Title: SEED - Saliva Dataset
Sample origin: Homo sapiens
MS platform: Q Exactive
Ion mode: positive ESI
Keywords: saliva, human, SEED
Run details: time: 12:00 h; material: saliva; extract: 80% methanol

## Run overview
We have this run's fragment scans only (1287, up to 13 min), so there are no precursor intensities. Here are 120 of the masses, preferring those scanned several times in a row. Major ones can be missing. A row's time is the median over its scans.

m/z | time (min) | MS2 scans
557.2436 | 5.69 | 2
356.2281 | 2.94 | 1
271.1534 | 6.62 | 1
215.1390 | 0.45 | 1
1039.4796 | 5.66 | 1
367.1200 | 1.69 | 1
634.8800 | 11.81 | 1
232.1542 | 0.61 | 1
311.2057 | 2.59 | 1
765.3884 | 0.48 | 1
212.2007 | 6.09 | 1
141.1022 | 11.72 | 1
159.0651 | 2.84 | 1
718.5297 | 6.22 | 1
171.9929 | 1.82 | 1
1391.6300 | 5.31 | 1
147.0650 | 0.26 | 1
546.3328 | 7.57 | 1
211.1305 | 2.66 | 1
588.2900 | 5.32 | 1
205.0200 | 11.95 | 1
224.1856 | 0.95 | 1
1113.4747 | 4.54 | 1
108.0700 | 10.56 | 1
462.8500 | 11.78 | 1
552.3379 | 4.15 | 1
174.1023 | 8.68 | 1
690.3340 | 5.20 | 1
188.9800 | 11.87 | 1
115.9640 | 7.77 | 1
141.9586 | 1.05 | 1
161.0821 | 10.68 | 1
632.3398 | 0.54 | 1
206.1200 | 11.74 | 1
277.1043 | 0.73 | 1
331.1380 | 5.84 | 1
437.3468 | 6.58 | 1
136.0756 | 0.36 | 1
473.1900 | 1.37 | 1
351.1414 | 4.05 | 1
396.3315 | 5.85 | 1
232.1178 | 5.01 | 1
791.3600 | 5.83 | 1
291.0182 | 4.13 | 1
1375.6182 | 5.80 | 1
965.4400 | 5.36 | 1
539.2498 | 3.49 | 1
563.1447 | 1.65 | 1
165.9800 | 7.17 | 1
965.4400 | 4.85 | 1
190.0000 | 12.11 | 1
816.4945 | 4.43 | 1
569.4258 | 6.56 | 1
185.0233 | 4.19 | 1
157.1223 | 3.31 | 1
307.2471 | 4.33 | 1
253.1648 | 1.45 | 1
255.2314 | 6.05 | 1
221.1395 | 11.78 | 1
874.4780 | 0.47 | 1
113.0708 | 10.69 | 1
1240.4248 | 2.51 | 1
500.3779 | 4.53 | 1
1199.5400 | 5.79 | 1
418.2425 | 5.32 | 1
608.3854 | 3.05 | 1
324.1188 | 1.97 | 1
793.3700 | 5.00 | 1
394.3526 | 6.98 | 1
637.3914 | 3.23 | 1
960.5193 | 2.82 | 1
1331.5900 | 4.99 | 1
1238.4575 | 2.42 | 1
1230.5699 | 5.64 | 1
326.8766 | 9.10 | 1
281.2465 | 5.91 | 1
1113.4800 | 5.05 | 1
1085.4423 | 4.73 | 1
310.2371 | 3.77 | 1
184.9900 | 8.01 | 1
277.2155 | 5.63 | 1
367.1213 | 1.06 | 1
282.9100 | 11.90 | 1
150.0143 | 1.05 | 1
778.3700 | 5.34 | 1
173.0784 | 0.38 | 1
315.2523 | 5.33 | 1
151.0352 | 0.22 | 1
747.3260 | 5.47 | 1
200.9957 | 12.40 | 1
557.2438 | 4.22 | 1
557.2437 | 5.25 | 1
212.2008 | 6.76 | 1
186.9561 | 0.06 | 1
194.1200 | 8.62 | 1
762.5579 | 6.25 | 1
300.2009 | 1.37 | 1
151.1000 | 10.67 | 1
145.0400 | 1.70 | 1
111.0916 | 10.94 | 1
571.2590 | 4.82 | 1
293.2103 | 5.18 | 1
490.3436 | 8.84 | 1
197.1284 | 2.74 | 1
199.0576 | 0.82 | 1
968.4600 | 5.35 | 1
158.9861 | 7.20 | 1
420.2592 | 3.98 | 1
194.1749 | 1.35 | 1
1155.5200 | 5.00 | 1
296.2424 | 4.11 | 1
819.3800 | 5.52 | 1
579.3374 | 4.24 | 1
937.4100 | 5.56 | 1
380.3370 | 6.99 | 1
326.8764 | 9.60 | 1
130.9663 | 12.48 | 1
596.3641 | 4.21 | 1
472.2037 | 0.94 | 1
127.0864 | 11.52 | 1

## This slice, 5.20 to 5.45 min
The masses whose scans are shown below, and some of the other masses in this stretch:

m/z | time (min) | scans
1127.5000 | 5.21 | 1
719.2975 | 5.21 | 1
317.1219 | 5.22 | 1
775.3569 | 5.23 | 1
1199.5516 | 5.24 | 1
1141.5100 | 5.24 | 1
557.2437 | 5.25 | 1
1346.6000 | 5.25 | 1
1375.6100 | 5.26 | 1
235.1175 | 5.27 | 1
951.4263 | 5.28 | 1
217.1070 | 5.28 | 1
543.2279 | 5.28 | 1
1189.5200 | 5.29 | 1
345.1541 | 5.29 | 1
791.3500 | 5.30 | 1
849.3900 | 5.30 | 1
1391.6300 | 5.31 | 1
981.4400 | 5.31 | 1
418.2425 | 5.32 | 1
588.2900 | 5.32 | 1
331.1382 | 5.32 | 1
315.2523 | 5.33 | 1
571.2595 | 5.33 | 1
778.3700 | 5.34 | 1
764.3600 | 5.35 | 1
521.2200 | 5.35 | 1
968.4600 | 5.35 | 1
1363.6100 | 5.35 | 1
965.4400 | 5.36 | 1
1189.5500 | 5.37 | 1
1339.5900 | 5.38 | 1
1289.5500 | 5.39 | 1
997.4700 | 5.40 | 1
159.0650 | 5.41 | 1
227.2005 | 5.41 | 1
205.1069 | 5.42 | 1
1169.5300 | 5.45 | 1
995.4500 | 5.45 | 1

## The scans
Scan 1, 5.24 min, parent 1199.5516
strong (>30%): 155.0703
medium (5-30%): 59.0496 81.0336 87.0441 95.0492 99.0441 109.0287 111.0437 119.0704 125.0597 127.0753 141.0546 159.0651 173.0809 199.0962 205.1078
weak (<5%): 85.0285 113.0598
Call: Small ions: 155.0703 C8H11O3+, 119.0704 C5H11O3+, 109.0287 C6H5O2+, 99.0441 C5H7O2+, 95.0492 C6H7O+, 87.0441 C4H7O2+, 81.0336 C5H5O+, 59.0496 C3H7O+.

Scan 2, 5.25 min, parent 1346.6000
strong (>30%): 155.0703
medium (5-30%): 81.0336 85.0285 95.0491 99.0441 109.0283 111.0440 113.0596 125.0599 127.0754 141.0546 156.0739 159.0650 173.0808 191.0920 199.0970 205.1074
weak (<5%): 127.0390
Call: Small ions: 155.0703 C8H11O3+, 127.0754 C7H11O2+, 125.0599 C7H9O2+, 85.0285 C4H5O2+, 81.0336 C5H5O+.

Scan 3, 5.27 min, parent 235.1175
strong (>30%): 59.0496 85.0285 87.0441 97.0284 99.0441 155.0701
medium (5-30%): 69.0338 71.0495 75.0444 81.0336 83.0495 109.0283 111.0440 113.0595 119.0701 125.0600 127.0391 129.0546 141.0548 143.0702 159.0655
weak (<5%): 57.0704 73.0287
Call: Composition C10H19O6+; not identified further.
Peak formulas, by exact mass: 57.0704: C4H9+; 59.0496: C3H7O+; 69.0338: C4H5O+; 71.0495: C4H7O+; 73.0287: C3H5O2+; 75.0444: C3H7O2+; 81.0336: C5H5O+; 83.0495: C5H7O+; 85.0285: C4H5O2+; 87.0441: C4H7O2+; 97.0284: C5H5O2+; 99.0441: C5H7O2+; 109.0283: C6H5O2+; 111.0440: C6H7O2+; 113.0595: C6H9O2+; 119.0701: C5H11O3+; 125.0600: C7H9O2+; 127.0391: C6H7O3+; 129.0546: C6H9O3+; 141.0548: C7H9O3+; 143.0702: C7H11O3+ (loss of C3H8O3); 155.0701: C8H11O3+; 159.0655: C7H11O4+ (loss of C3H8O2)

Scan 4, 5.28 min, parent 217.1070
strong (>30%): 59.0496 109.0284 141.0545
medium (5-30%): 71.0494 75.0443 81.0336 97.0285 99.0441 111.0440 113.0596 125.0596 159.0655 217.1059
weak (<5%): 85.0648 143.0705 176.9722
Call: Composition C10H17O5+; not identified further.
Peak formulas, by exact mass: 59.0496: C3H7O+; 71.0494: C4H7O+; 75.0443: C3H7O2+; 81.0336: C5H5O+; 85.0648: C5H9O+; 97.0285: C5H5O2+; 99.0441: C5H7O2+; 109.0284: C6H5O2+; 111.0440: C6H7O2+; 113.0596: C6H9O2+; 125.0596: C7H9O2+ (loss of C3H8O3); 141.0545: C7H9O3+ (loss of C3H8O2); 143.0705: C7H11O3+ (loss of C3H6O2); 159.0655: C7H11O4+ (loss of C3H6O); 217.1059: precursor

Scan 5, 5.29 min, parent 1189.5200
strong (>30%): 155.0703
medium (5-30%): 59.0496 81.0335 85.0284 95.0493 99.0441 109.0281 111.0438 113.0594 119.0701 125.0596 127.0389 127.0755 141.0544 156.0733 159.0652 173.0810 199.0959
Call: Small ions: 155.0703 C8H11O3+, 127.0755 C7H11O2+, 119.0701 C5H11O3+, 99.0441 C5H7O2+, 95.0493 C6H7O+, 85.0284 C4H5O2+, 81.0335 C5H5O+, 59.0496 C3H7O+.

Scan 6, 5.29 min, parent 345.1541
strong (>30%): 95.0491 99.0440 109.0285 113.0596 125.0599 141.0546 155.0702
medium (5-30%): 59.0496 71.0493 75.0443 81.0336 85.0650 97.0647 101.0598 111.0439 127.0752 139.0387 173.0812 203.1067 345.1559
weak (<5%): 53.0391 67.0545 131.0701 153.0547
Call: Composition C16H25O8+; not identified further.
Peak formulas, by exact mass: 53.0391: C4H5+; 59.0496: C3H7O+; 67.0545: C5H7+; 71.0493: C4H7O+; 75.0443: C3H7O2+; 81.0336: C5H5O+; 85.0650: C5H9O+; 95.0491: C6H7O+; 97.0647: C6H9O+; 99.0440: C5H7O2+; 101.0598: C5H9O2+; 109.0285: C6H5O2+; 111.0439: C6H7O2+; 113.0596: C6H9O2+; 125.0599: C7H9O2+; 127.0752: C7H11O2+; 131.0701: C6H11O3+; 139.0387: C7H7O3+; 141.0546: C7H9O3+; 153.0547: C8H9O3+; 155.0702: C8H11O3+; 173.0812: C8H13O4+; 203.1067: C13H15O2+; 345.1559: precursor

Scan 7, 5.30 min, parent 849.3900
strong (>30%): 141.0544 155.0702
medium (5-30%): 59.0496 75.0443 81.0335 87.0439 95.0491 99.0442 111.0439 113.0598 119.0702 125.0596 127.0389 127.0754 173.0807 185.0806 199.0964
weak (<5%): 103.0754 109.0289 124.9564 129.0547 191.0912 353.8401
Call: Small ions: 127.0754 C7H11O2+, 119.0702 C5H11O3+, 113.0598 C6H9O2+, 99.0442 C5H7O2+, 87.0439 C4H7O2+, 75.0443 C3H7O2+, 59.0496 C3H7O+.

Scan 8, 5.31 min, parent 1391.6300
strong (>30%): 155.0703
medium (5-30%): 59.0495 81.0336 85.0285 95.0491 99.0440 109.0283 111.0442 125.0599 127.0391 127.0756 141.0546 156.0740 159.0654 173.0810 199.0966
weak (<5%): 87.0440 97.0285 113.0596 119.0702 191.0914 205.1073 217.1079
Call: Small ions: 155.0703 C8H11O3+, 127.0756 C7H11O2+, 127.0391 C6H7O3+, 125.0599 C7H9O2+, 111.0442 C6H7O2+, 85.0285 C4H5O2+, 81.0336 C5H5O+, 59.0495 C3H7O+.

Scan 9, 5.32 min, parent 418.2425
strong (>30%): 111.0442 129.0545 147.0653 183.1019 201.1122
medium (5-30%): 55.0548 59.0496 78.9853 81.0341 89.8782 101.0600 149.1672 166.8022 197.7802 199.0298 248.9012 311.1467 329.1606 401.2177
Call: Composition C20H36NO8+; not identified further.
Peak formulas, by exact mass: 55.0548: C4H7+; 59.0496: C3H7O+; 81.0341: C5H5O+; 101.0600: C5H9O2+; 111.0442: C6H7O2+; 129.0545: C6H9O3+; 147.0653: C6H11O4+; 183.1019: C10H15O3+; 201.1122: C10H17O4+; 329.1606: C16H25O7+ (loss of C4H11NO); 401.2177: C20H33O8+ (loss of NH3)

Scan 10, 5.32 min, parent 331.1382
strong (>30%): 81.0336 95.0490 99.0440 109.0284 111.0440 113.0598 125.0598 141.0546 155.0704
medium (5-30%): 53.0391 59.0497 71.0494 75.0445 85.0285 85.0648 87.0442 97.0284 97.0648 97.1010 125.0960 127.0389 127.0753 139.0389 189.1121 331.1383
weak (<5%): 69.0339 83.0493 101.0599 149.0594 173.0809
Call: Tentative composition C15H23O8+.
Peak formulas, by exact mass: 53.0391: C4H5+; 59.0497: C3H7O+; 69.0339: C4H5O+; 71.0494: C4H7O+; 75.0445: C3H7O2+; 81.0336: C5H5O+; 83.0493: C5H7O+; 85.0285: C4H5O2+; 85.0648: C5H9O+; 87.0442: C4H7O2+; 95.0490: C6H7O+; 97.0284: C5H5O2+; 97.0648: C6H9O+; 97.1010: C7H13+; 99.0440: C5H7O2+; 101.0599: C5H9O2+; 109.0284: C6H5O2+; 111.0440: C6H7O2+; 113.0598: C6H9O2+; 125.0598: C7H9O2+; 125.0960: C8H13O+; 127.0389: C6H7O3+; 127.0753: C7H11O2+; 139.0389: C7H7O3+; 141.0546: C7H9O3+; 149.0594: C9H9O2+; 155.0704: C8H11O3+; 173.0809: C8H13O4+; 189.1121: C9H17O4+; 331.1383: precursor

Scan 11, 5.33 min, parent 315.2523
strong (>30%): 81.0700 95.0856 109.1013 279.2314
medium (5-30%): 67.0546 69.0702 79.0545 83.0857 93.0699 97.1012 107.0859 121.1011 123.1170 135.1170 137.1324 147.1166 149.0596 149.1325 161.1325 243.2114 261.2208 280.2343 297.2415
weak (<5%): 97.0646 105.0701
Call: C18H35O4+; most likely C18H34O4 as [M+H]+. No structure assigned.
Peak formulas, by exact mass: 67.0546: C5H7+; 69.0702: C5H9+; 79.0545: C6H7+; 81.0700: C6H9+; 83.0857: C6H11+; 93.0699: C7H9+; 95.0856: C7H11+; 97.0646: C6H9O+; 97.1012: C7H13+; 105.0701: C8H9+; 107.0859: C8H11+; 109.1013: C8H13+; 121.1011: C9H13+; 123.1170: C9H15+; 135.1170: C10H15+; 137.1324: C10H17+; 147.1166: C11H15+; 149.1325: C11H17+; 161.1325: C12H17+; 243.2114: C18H27+; 261.2208: C18H29O+ (loss of 3 H2O); 279.2314: C18H31O2+ (loss of 2 H2O); 297.2415: C18H33O3+ (loss of H2O)
Possible structures for C18H34O4 [M+H]+ (probability): 18-hydroxy-(9,10)-epoxy-octadecanoate, O=C(O)CCCCCCCC1OC1CCCCCCCCO, p=0.10; not listed, p=0.90

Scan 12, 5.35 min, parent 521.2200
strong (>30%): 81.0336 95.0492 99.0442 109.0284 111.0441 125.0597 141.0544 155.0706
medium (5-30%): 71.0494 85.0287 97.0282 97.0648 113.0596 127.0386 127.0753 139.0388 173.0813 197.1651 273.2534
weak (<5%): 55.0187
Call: Composition C23H37O13+; not identified further.
Peak formulas, by exact mass: 55.0187: C3H3O+; 71.0494: C4H7O+; 81.0336: C5H5O+; 85.0287: C4H5O2+; 95.0492: C6H7O+; 97.0282: C5H5O2+; 97.0648: C6H9O+; 99.0442: C5H7O2+; 109.0284: C6H5O2+; 111.0441: C6H7O2+; 113.0596: C6H9O2+; 125.0597: C7H9O2+; 127.0386: C6H7O3+; 127.0753: C7H11O2+; 139.0388: C7H7O3+; 141.0544: C7H9O3+; 155.0706: C8H11O3+; 173.0813: C8H13O4+

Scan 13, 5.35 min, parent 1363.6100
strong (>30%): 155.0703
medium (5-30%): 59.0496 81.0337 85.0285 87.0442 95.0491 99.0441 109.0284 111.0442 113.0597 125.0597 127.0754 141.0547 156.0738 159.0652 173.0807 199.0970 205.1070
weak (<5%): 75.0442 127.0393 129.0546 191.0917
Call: Small ions: 141.0547 C7H9O3+, 127.0754 C7H11O2+, 111.0442 C6H7O2+, 99.0441 C5H7O2+, 87.0442 C4H7O2+, 85.0285 C4H5O2+, 81.0337 C5H5O+, 59.0496 C3H7O+.

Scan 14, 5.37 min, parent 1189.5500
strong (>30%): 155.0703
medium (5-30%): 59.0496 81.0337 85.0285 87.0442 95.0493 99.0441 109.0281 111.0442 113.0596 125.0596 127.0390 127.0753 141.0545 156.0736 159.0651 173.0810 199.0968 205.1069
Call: Small ions: 155.0703 C8H11O3+, 111.0442 C6H7O2+, 99.0441 C5H7O2+, 95.0493 C6H7O+, 87.0442 C4H7O2+, 85.0285 C4H5O2+, 81.0337 C5H5O+, 59.0496 C3H7O+.

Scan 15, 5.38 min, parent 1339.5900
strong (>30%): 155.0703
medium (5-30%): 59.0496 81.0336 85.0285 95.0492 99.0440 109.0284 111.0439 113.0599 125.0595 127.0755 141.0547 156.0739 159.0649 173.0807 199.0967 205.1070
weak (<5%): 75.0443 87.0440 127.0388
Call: Small ions: 155.0703 C8H11O3+, 141.0547 C7H9O3+, 127.0755 C7H11O2+, 113.0599 C6H9O2+, 95.0492 C6H7O+, 85.0285 C4H5O2+, 81.0336 C5H5O+, 59.0496 C3H7O+.

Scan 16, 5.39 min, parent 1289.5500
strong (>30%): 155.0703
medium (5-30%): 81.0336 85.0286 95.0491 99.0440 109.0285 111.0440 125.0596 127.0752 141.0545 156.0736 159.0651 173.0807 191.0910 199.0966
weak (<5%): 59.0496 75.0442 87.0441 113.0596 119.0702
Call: Small ions: 109.0285 C6H5O2+, 85.0286 C4H5O2+, 81.0336 C5H5O+.

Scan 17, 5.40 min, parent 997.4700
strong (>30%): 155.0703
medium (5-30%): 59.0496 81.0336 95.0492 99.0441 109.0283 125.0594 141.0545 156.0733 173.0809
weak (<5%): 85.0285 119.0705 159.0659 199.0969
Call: Small ions: 99.0441 C5H7O2+, 95.0492 C6H7O+, 81.0336 C5H5O+, 59.0496 C3H7O+.

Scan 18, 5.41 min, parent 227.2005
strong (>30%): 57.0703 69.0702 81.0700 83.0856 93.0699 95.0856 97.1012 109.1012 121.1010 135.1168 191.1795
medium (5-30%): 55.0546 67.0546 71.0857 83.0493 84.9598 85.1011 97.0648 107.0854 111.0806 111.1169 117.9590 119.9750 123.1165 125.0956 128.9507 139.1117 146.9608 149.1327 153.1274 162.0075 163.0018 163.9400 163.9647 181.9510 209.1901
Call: Composition C14H27O2+; not identified further.
Peak formulas, by exact mass: 55.0546: C4H7+; 57.0703: C4H9+; 67.0546: C5H7+; 69.0702: C5H9+; 71.0857: C5H11+; 81.0700: C6H9+; 83.0493: C5H7O+; 83.0856: C6H11+; 85.1011: C6H13+; 93.0699: C7H9+; 95.0856: C7H11+; 97.0648: C6H9O+; 97.1012: C7H13+; 107.0854: C8H11+; 109.1012: C8H13+; 111.0806: C7H11O+; 111.1169: C8H15+; 121.1010: C9H13+; 123.1165: C9H15+; 125.0956: C8H13O+; 139.1117: C9H15O+ (loss of C5H12O); 149.1327: C11H17+; 153.1274: C10H17O+ (loss of C4H10O); 191.1795: C14H23+ (loss of 2 H2O); 209.1901: C14H25O+ (loss of H2O)

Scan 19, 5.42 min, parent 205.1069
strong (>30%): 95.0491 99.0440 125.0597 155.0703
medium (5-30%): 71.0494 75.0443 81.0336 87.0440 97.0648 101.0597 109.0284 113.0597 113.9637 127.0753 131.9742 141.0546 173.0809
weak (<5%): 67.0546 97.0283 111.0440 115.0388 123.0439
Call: Composition C9H17O5+; not identified further.
Peak formulas, by exact mass: 67.0546: C5H7+; 71.0494: C4H7O+; 75.0443: C3H7O2+; 81.0336: C5H5O+; 87.0440: C4H7O2+; 95.0491: C6H7O+; 97.0283: C5H5O2+; 97.0648: C6H9O+; 99.0440: C5H7O2+; 101.0597: C5H9O2+; 109.0284: C6H5O2+; 111.0440: C6H7O2+; 113.0597: C6H9O2+ (loss of C3H8O3); 115.0388: C5H7O3+ (loss of C4H10O2); 123.0439: C7H7O2+; 125.0597: C7H9O2+; 127.0753: C7H11O2+ (loss of C2H6O3); 141.0546: C7H9O3+; 155.0703: C8H11O3+; 173.0809: C8H13O4+ (loss of CH4O)

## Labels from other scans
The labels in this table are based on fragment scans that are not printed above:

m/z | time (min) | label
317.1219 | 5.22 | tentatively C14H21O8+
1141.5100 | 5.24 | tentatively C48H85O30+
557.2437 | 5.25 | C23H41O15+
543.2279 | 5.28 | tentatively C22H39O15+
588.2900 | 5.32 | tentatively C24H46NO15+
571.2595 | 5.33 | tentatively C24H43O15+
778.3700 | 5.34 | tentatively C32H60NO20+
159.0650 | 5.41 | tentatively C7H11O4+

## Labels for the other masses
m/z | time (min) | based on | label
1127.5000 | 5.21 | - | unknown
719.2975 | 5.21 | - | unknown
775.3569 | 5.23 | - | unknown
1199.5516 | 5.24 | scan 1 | unknown
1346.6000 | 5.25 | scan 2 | unknown
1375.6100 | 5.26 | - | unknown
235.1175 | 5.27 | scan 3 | C10H19O6+
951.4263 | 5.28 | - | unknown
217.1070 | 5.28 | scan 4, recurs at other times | C10H17O5+ (perhaps background, or a peak's tail)
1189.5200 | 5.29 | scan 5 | unknown
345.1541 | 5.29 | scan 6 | C16H25O8+
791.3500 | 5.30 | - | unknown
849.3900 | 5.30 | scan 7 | unknown
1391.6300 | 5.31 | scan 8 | unknown
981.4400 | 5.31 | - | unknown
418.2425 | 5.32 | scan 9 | C20H36NO8+
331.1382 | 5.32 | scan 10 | tentatively C15H23O8+
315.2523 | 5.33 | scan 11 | probably C18H34O4 [M+H]+
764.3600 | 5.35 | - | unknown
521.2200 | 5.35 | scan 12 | C23H37O13+
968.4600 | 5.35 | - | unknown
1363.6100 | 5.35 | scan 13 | unknown
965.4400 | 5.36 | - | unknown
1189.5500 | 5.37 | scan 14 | unknown
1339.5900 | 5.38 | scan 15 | unknown
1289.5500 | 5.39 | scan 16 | unknown
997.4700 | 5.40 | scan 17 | unknown
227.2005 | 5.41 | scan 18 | C14H27O2+
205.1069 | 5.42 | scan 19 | C9H17O5+
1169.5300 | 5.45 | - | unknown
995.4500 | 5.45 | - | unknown